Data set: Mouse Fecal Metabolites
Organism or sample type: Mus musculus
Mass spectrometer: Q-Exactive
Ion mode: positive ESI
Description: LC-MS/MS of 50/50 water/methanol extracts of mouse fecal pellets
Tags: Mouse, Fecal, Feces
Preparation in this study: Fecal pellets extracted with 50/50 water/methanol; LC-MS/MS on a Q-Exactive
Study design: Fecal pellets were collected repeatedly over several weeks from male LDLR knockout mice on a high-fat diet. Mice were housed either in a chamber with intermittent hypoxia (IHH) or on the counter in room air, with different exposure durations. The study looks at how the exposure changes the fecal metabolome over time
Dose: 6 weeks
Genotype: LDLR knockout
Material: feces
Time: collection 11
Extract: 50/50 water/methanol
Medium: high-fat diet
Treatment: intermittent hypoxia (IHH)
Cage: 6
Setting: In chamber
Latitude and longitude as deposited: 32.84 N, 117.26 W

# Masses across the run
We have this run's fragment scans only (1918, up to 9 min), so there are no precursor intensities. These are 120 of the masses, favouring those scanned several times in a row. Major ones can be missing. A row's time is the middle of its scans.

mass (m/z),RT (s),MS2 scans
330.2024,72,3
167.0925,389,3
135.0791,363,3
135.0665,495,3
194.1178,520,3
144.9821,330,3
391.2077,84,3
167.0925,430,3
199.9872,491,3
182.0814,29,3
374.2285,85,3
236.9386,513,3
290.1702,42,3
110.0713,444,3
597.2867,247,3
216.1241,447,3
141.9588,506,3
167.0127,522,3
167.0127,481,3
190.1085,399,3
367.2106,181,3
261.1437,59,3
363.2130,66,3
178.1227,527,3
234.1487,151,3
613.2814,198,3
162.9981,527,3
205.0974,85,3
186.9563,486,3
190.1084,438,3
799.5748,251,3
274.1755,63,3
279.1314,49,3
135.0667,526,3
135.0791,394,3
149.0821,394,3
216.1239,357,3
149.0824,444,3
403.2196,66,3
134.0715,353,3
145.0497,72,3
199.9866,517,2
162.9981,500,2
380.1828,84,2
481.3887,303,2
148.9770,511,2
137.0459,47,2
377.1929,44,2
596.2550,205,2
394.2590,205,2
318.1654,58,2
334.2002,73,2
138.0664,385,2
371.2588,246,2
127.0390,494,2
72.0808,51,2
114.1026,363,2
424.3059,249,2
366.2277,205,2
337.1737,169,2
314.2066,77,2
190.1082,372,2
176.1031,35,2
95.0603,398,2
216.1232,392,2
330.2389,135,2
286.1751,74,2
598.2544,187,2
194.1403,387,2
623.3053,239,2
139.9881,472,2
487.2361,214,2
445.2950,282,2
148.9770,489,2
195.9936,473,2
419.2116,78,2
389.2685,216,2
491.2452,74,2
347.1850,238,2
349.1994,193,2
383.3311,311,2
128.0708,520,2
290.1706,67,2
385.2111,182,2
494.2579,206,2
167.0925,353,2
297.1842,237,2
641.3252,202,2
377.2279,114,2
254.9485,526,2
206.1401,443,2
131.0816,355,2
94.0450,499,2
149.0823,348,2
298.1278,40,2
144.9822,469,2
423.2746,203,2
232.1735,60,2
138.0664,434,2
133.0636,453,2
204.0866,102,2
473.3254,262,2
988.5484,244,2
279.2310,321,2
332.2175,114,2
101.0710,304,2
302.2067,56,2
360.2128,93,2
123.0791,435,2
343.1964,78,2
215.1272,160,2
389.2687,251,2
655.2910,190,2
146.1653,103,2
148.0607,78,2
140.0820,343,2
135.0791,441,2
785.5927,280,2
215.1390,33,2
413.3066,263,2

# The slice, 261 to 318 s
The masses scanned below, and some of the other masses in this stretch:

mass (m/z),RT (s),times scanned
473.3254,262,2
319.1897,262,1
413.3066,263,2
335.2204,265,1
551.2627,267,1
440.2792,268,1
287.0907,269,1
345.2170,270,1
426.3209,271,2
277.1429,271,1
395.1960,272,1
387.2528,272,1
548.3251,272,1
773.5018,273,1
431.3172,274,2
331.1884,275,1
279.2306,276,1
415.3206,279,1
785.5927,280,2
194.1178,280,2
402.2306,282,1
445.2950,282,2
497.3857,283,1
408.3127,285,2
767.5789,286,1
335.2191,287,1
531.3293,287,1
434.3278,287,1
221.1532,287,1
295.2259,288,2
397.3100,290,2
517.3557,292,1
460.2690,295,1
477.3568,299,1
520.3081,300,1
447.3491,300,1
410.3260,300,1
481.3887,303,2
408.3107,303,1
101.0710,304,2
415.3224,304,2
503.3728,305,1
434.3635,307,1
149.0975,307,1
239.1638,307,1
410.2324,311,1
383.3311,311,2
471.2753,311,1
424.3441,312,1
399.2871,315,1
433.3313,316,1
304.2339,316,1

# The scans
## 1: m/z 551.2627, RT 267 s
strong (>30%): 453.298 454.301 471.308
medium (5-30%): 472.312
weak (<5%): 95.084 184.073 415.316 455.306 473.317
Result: Likely formula C27H44O8S ([M+Na]+, ion C27H44NaO8S+). Confidence 0.93. Class: Steroids and steroid derivatives.
Peaks:
- 453.298: C27H42NaO4+ (H2O4S lost)
- 471.308: C27H44NaO5+ (SO3 lost)

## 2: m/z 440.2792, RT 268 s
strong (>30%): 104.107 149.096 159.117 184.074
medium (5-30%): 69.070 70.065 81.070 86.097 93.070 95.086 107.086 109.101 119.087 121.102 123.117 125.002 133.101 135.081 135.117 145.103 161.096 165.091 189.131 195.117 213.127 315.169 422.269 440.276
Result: [M+H]+ of LPC 12:0, C20H42NO7P (rule-based lipid annotation).
Peaks:
- 69.070: C5H9+
- 70.065: C4H8N+
- 81.070: C6H9+
- 86.097: C5H12N+
- 93.070: C7H9+
- 95.086: C7H11+
- 104.107: C5H14NO+
- 107.086: C8H11+
- 109.101: C8H13+
- 121.102: C9H13+
- 123.117: C9H15+
- 133.101: C10H13+
- 135.081: C9H11O+
- 135.117: C10H15+
- 149.096: C10H13O+
- 159.117: C12H15+
- 161.096: C11H13O+
- 165.091: C10H13O2+
- 184.074: C5H15NO4P+
- 195.117: C15H15+
- 213.127: C15H17O+
- 422.269: C20H41NO6P+ (H2O lost)
- 440.276: precursor

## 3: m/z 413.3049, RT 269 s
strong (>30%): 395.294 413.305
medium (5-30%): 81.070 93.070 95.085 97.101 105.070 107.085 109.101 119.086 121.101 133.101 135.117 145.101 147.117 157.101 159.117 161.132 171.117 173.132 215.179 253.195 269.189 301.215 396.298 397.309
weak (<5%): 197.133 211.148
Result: Ion formula C27H41O3+; adduct and structure open. Confidence 1.00.
Peaks:
- 81.070: C6H9+
- 93.070: C7H9+
- 95.085: C7H11+
- 97.101: C7H13+
- 105.070: C8H9+
- 107.085: C8H11+
- 109.101: C8H13+
- 119.086: C9H11+
- 121.101: C9H13+
- 133.101: C10H13+
- 135.117: C10H15+
- 145.101: C11H13+
- 147.117: C11H15+
- 157.101: C12H13+
- 159.117: C12H15+
- 161.132: C12H17+
- 171.117: C13H15+
- 173.132: C13H17+
- 197.133: C15H17+
- 211.148: C16H19+
- 215.179: C16H23+
- 253.195: C19H25+
- 269.189: C19H25O+
- 301.215: C20H29O2+
- 395.294: C27H39O2+ (H2O lost)
- 413.305: precursor

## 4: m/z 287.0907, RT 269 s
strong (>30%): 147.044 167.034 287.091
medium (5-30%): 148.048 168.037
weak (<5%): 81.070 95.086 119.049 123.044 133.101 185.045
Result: Putatively Sakuranetin (C16H14O5, [M+H]+): COc1cc(O)c2c(c1)OC(c1ccc(O)cc1)CC2=O.
Peaks:
- 119.049: C8H7O+
- 123.044: C7H7O2+
- 147.044: C9H7O2+
- 167.034: C8H7O4+
- 287.091: precursor

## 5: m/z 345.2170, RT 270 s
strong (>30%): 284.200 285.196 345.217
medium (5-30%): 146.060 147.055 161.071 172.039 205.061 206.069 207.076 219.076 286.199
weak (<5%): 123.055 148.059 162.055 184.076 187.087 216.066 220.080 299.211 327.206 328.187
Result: Likely formula C20H28N2O3 ([M+H]+, ion C20H29N2O3+). Confidence 0.86.
Peaks:
- 146.060: C9H8NO+
- 147.055: C8H7N2O+
- 161.071: C9H9N2O+
- 162.055: C9H8NO2+
- 172.039: C10H6NO2+
- 205.061: C10H9N2O3+
- 206.069: C10H10N2O3+•
- 207.076: C10H11N2O3+
- 216.066: C12H10NO3+
- 219.076: C11H11N2O3+
- 284.200: C19H26NO+ (CH3NO2 lost)
- 285.196: C18H25N2O+ (C2H4O2 lost)
- 345.217: precursor

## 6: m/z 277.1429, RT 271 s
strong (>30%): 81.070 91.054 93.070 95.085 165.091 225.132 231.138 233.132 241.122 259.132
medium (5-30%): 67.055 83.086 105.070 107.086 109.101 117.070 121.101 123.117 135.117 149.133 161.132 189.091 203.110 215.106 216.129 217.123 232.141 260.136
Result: Ion formula C16H21O4+; adduct and structure open. Confidence 0.92.
Peaks:
- 67.055: C5H7+
- 81.070: C6H9+
- 83.086: C6H11+
- 91.054: C7H7+
- 93.070: C7H9+
- 95.085: C7H11+
- 105.070: C8H9+
- 107.086: C8H11+
- 109.101: C8H13+
- 117.070: C9H9+
- 121.101: C9H13+
- 123.117: C9H15+
- 135.117: C10H15+
- 149.133: C11H17+
- 161.132: C12H17+
- 165.091: C10H13O2+
- 189.091: C12H13O2+ (C4H8O2 lost)
- 215.106: C14H15O2+ (C2H6O2 lost)
- 217.123: C14H17O2+ (C2H4O2 lost)
- 231.138: C15H19O2+ (CH2O2 lost)
- 241.122: C16H17O2+ (2 H2O lost)
- 259.132: C16H19O3+ (H2O lost)

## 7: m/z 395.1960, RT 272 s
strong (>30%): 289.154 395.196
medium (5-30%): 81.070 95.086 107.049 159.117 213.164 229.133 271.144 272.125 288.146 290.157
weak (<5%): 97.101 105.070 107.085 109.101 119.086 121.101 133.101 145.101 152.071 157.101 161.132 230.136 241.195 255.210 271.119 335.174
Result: Likely formula C23H26N2O4 ([M+H]+, ion C23H27N2O4+). Confidence 0.93.
Peaks:
- 81.070: C6H9+
- 95.086: C7H11+
- 107.049: C7H7O+
- 107.085: C8H11+
- 109.101: C8H13+
- 133.101: C10H13+
- 145.101: C11H13+
- 152.071: C8H10NO2+
- 159.117: C12H15+
- 213.164: C16H21+
- 229.133: C14H17N2O+
- 271.144: C16H19N2O2+
- 289.154: C16H21N2O3+
- 395.196: precursor

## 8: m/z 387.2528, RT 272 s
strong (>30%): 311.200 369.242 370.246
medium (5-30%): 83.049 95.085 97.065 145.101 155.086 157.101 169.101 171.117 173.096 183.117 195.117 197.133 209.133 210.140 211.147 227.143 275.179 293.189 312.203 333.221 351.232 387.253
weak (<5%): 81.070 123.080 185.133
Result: Ion formula C24H35O4+; adduct and structure open. Confidence 1.00.
Peaks:
- 81.070: C6H9+
- 83.049: C5H7O+
- 95.085: C7H11+
- 97.065: C6H9O+
- 123.080: C8H11O+
- 145.101: C11H13+
- 155.086: C12H11+
- 157.101: C12H13+
- 169.101: C13H13+
- 171.117: C13H15+
- 173.096: C12H13O+
- 183.117: C14H15+
- 185.133: C14H17+
- 195.117: C15H15+
- 197.133: C15H17+
- 209.133: C16H17+
- 210.140: C16H18+•
- 211.147: C16H19+
- 227.143: C16H19O+
- 275.179: C21H23+
- 293.189: C21H25O+
- 311.200: C21H27O2+ (C3H8O2 lost)
- 333.221: C24H29O+ (3 H2O lost)
- 351.232: C24H31O2+ (2 H2O lost)
- 369.242: C24H33O3+ (H2O lost)
- 387.253: precursor
Possible structures (probability):
- 30% 12alpha-hydroxy-3-oxochola-4,6-dien-24-oate, CC(CCC(=O)O)C1CCC2C3C=CC4=CC(=O)CCC4(C)C3CC(O)C12C as [M+H]+
- 5% 7alpha,12alpha-dihydroxy-3-oxochol-4-en-24-oate, CC(CCC(=O)O)C1CCC2C3C(O)CC4=CC(=O)CCC4(C)C3CC(O)C12C as [M+H-H2O]+
- 65% none of these

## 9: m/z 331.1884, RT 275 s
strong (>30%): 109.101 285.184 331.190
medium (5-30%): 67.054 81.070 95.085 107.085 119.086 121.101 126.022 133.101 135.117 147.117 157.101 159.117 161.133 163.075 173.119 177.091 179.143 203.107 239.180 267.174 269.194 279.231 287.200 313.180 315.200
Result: Ion formula C20H27O4+; adduct and structure open. Confidence 0.99.
Peaks:
- 67.054: C5H7+
- 81.070: C6H9+
- 95.085: C7H11+
- 107.085: C8H11+
- 109.101: C8H13+
- 119.086: C9H11+
- 121.101: C9H13+
- 133.101: C10H13+
- 135.117: C10H15+
- 147.117: C11H15+
- 157.101: C12H13+
- 159.117: C12H15+
- 161.133: C12H17+
- 163.075: C10H11O2+
- 177.091: C11H13O2+
- 179.143: C12H19O+
- 203.107: C13H15O2+
- 239.180: C18H23+ (C2H4O4 lost)
- 267.174: C19H23O+ (CH2O2 + H2O lost)
- 285.184: C19H25O2+ (CH2O2 lost)
- 287.200: C19H27O2+ (CO2 lost)
- 313.180: C20H25O3+ (H2O lost)
- 331.190: precursor

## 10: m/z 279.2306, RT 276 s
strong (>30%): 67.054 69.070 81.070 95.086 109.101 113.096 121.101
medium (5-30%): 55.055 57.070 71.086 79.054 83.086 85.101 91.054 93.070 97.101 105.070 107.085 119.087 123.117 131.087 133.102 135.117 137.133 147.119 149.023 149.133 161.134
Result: Ion formula C18H31O2+; adduct and structure open. Confidence 1.00.
Peaks:
- 55.055: C4H7+
- 57.070: C4H9+
- 67.054: C5H7+
- 69.070: C5H9+
- 71.086: C5H11+
- 79.054: C6H7+
- 81.070: C6H9+
- 83.086: C6H11+
- 85.101: C6H13+
- 91.054: C7H7+
- 93.070: C7H9+
- 95.086: C7H11+
- 97.101: C7H13+
- 105.070: C8H9+
- 107.085: C8H11+
- 109.101: C8H13+
- 113.096: C7H13O+
- 121.101: C9H13+
- 123.117: C9H15+
- 133.102: C10H13+
- 135.117: C10H15+
- 137.133: C10H17+
- 149.133: C11H17+

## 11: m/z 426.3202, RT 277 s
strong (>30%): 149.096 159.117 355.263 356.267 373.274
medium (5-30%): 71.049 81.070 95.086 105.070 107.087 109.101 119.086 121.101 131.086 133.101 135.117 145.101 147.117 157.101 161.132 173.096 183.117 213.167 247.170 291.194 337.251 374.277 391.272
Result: Formula C24H40O5, ion [M+NH4]+. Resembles cholic acid (CC(CCC(=O)O)C1CCC2C3C(O)CC4CC(O)CCC4(C)C3CC(O)C12C) but not peak for peak; possibly an isomer.
Peaks:
- 81.070: C6H9+
- 95.086: C7H11+
- 105.070: C8H9+
- 107.087: C8H11+
- 119.086: C9H11+
- 121.101: C9H13+
- 131.086: C10H11+
- 133.101: C10H13+
- 135.117: C10H15+
- 145.101: C11H13+
- 147.117: C11H15+
- 157.101: C12H13+
- 159.117: C12H15+
- 161.132: C12H17+
- 183.117: C14H15+
- 337.251: C24H33O+
- 355.263: C24H35O2+
- 373.274: C24H37O3+ (2 H2O + NH3 lost)

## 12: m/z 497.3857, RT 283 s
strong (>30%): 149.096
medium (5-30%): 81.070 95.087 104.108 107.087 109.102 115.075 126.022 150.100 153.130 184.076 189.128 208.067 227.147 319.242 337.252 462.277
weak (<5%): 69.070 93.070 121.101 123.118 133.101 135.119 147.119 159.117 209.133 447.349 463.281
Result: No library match. Formula: undetermined. By mass alone: 104.108 C5H14NO+, 95.087 C7H11+, 81.070 C6H9+.

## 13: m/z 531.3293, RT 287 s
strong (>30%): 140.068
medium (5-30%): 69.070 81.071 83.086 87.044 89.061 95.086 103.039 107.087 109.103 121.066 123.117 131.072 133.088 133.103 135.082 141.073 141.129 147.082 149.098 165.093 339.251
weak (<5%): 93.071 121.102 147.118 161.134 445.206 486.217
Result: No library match. Formula: undetermined. By mass alone: 123.117 C9H15+, 107.087 C8H11+, 103.039 C4H7O3+, 95.086 C7H11+, 89.061 C4H9O2+, 87.044 C4H7O2+, 83.086 C6H11+, 81.071 C6H9+, 69.070 C5H9+.

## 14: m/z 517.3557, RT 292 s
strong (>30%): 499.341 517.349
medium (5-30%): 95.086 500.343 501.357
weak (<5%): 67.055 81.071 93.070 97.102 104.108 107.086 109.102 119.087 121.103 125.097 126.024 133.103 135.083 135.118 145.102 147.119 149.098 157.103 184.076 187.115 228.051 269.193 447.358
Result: Tentative composition C31H49O6+. A better scan would help confirm this.

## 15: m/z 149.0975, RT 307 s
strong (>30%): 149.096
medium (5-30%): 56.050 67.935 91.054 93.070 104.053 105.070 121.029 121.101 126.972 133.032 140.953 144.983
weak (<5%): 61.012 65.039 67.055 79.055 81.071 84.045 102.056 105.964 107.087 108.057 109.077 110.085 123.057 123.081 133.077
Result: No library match. Formula: undetermined. Mass differences fit C2H2O to 107.087. By mass alone: 123.081 C8H11O+, 121.101 C9H13+, 107.087 C8H11+, 105.070 C8H9+, 93.070 C7H9+, 91.054 C7H7+, 81.071 C6H9+, 79.055 C6H7+, 67.055 C5H7+, 65.039 C5H5+.

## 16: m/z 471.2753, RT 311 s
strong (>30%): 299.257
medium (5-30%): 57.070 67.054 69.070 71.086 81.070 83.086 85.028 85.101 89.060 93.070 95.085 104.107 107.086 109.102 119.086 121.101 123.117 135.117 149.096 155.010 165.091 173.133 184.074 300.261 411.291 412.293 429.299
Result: Likely the lipid LPG 15:0 (C21H43O9P, [M+H]+). Confidence 0.82.
Peaks:
- 57.070: C4H9+
- 67.054: C5H7+
- 69.070: C5H9+
- 71.086: C5H11+
- 81.070: C6H9+
- 83.086: C6H11+
- 85.028: C4H5O2+
- 85.101: C6H13+
- 89.060: C4H9O2+
- 93.070: C7H9+
- 95.085: C7H11+
- 107.086: C8H11+
- 119.086: C9H11+
- 121.101: C9H13+
- 123.117: C9H15+
- 135.117: C10H15+
- 149.096: C10H13O+
- 155.010: C3H8O5P+
- 165.091: C10H13O2+
- 173.133: C13H17+
- 299.257: C18H35O3+

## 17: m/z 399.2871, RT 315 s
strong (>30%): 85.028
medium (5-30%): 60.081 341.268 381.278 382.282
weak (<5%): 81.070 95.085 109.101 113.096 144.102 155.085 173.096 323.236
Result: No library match. Formula candidates: C21H39N2O5+, score 0.22. Mass differences fit H2O to 381.278. By mass alone: 85.028 C4H5O2+, 60.081 C3H10N+.

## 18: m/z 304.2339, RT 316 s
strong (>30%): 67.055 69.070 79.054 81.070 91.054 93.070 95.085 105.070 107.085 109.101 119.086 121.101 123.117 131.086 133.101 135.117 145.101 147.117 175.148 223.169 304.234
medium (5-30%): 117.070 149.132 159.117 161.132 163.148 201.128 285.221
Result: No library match. Formula: undetermined. By mass alone: 163.148 C12H19+, 149.132 C11H17+, 123.117 C9H15+, 121.101 C9H13+, 109.101 C8H13+, 107.085 C8H11+, 95.085 C7H11+, 93.070 C7H9+, 91.054 C7H7+, 81.070 C6H9+, 79.054 C6H7+, 69.070 C5H9+, 67.055 C5H7+.

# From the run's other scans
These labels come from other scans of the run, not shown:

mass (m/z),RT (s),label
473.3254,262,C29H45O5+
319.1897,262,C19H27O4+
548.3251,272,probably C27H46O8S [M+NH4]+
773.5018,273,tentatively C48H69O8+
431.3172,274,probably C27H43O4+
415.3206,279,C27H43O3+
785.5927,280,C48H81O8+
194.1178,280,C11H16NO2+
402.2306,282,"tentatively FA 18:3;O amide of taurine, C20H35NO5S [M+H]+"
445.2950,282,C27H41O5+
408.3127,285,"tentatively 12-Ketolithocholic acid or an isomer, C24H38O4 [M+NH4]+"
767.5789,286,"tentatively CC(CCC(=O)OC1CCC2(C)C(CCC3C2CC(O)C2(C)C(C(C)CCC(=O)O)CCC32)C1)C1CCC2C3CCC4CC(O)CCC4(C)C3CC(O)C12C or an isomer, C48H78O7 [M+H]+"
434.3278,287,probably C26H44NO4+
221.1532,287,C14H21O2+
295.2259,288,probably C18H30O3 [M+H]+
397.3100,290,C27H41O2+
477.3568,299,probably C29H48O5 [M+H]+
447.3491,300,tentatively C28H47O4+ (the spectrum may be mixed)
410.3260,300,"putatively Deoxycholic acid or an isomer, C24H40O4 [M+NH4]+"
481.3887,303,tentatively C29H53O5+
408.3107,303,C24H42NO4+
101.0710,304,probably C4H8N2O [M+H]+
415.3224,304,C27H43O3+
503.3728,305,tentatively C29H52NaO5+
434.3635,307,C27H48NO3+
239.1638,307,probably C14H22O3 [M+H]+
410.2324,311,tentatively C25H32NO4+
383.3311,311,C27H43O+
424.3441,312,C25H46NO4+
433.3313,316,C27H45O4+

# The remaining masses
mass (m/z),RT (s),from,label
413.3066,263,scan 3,C27H41O3+
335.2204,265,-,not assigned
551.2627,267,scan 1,probably C27H44O8S [M+Na]+
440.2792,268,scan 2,"LPC 12:0, C20H42NO7P [M+H]+"
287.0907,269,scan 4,"putatively Sakuranetin, C16H14O5 [M+H]+"
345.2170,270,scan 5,probably C20H28N2O3 [M+H]+
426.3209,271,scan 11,"tentatively cholic acid or an isomer, C24H40O5 [M+NH4]+"
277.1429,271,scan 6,C16H21O4+
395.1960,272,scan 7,probably C23H26N2O4 [M+H]+
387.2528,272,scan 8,C24H35O4+
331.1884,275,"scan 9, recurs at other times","C20H27O4+ (perhaps background, or a peak's tail)"
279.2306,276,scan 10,C18H31O2+
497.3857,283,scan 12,not assigned
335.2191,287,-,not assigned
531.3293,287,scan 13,not assigned
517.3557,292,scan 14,tentatively C31H49O6+
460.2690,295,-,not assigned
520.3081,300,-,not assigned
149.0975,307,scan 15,not assigned
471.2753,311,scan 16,"likely LPG 15:0, C21H43O9P [M+H]+"
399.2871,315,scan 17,not assigned
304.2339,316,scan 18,not assigned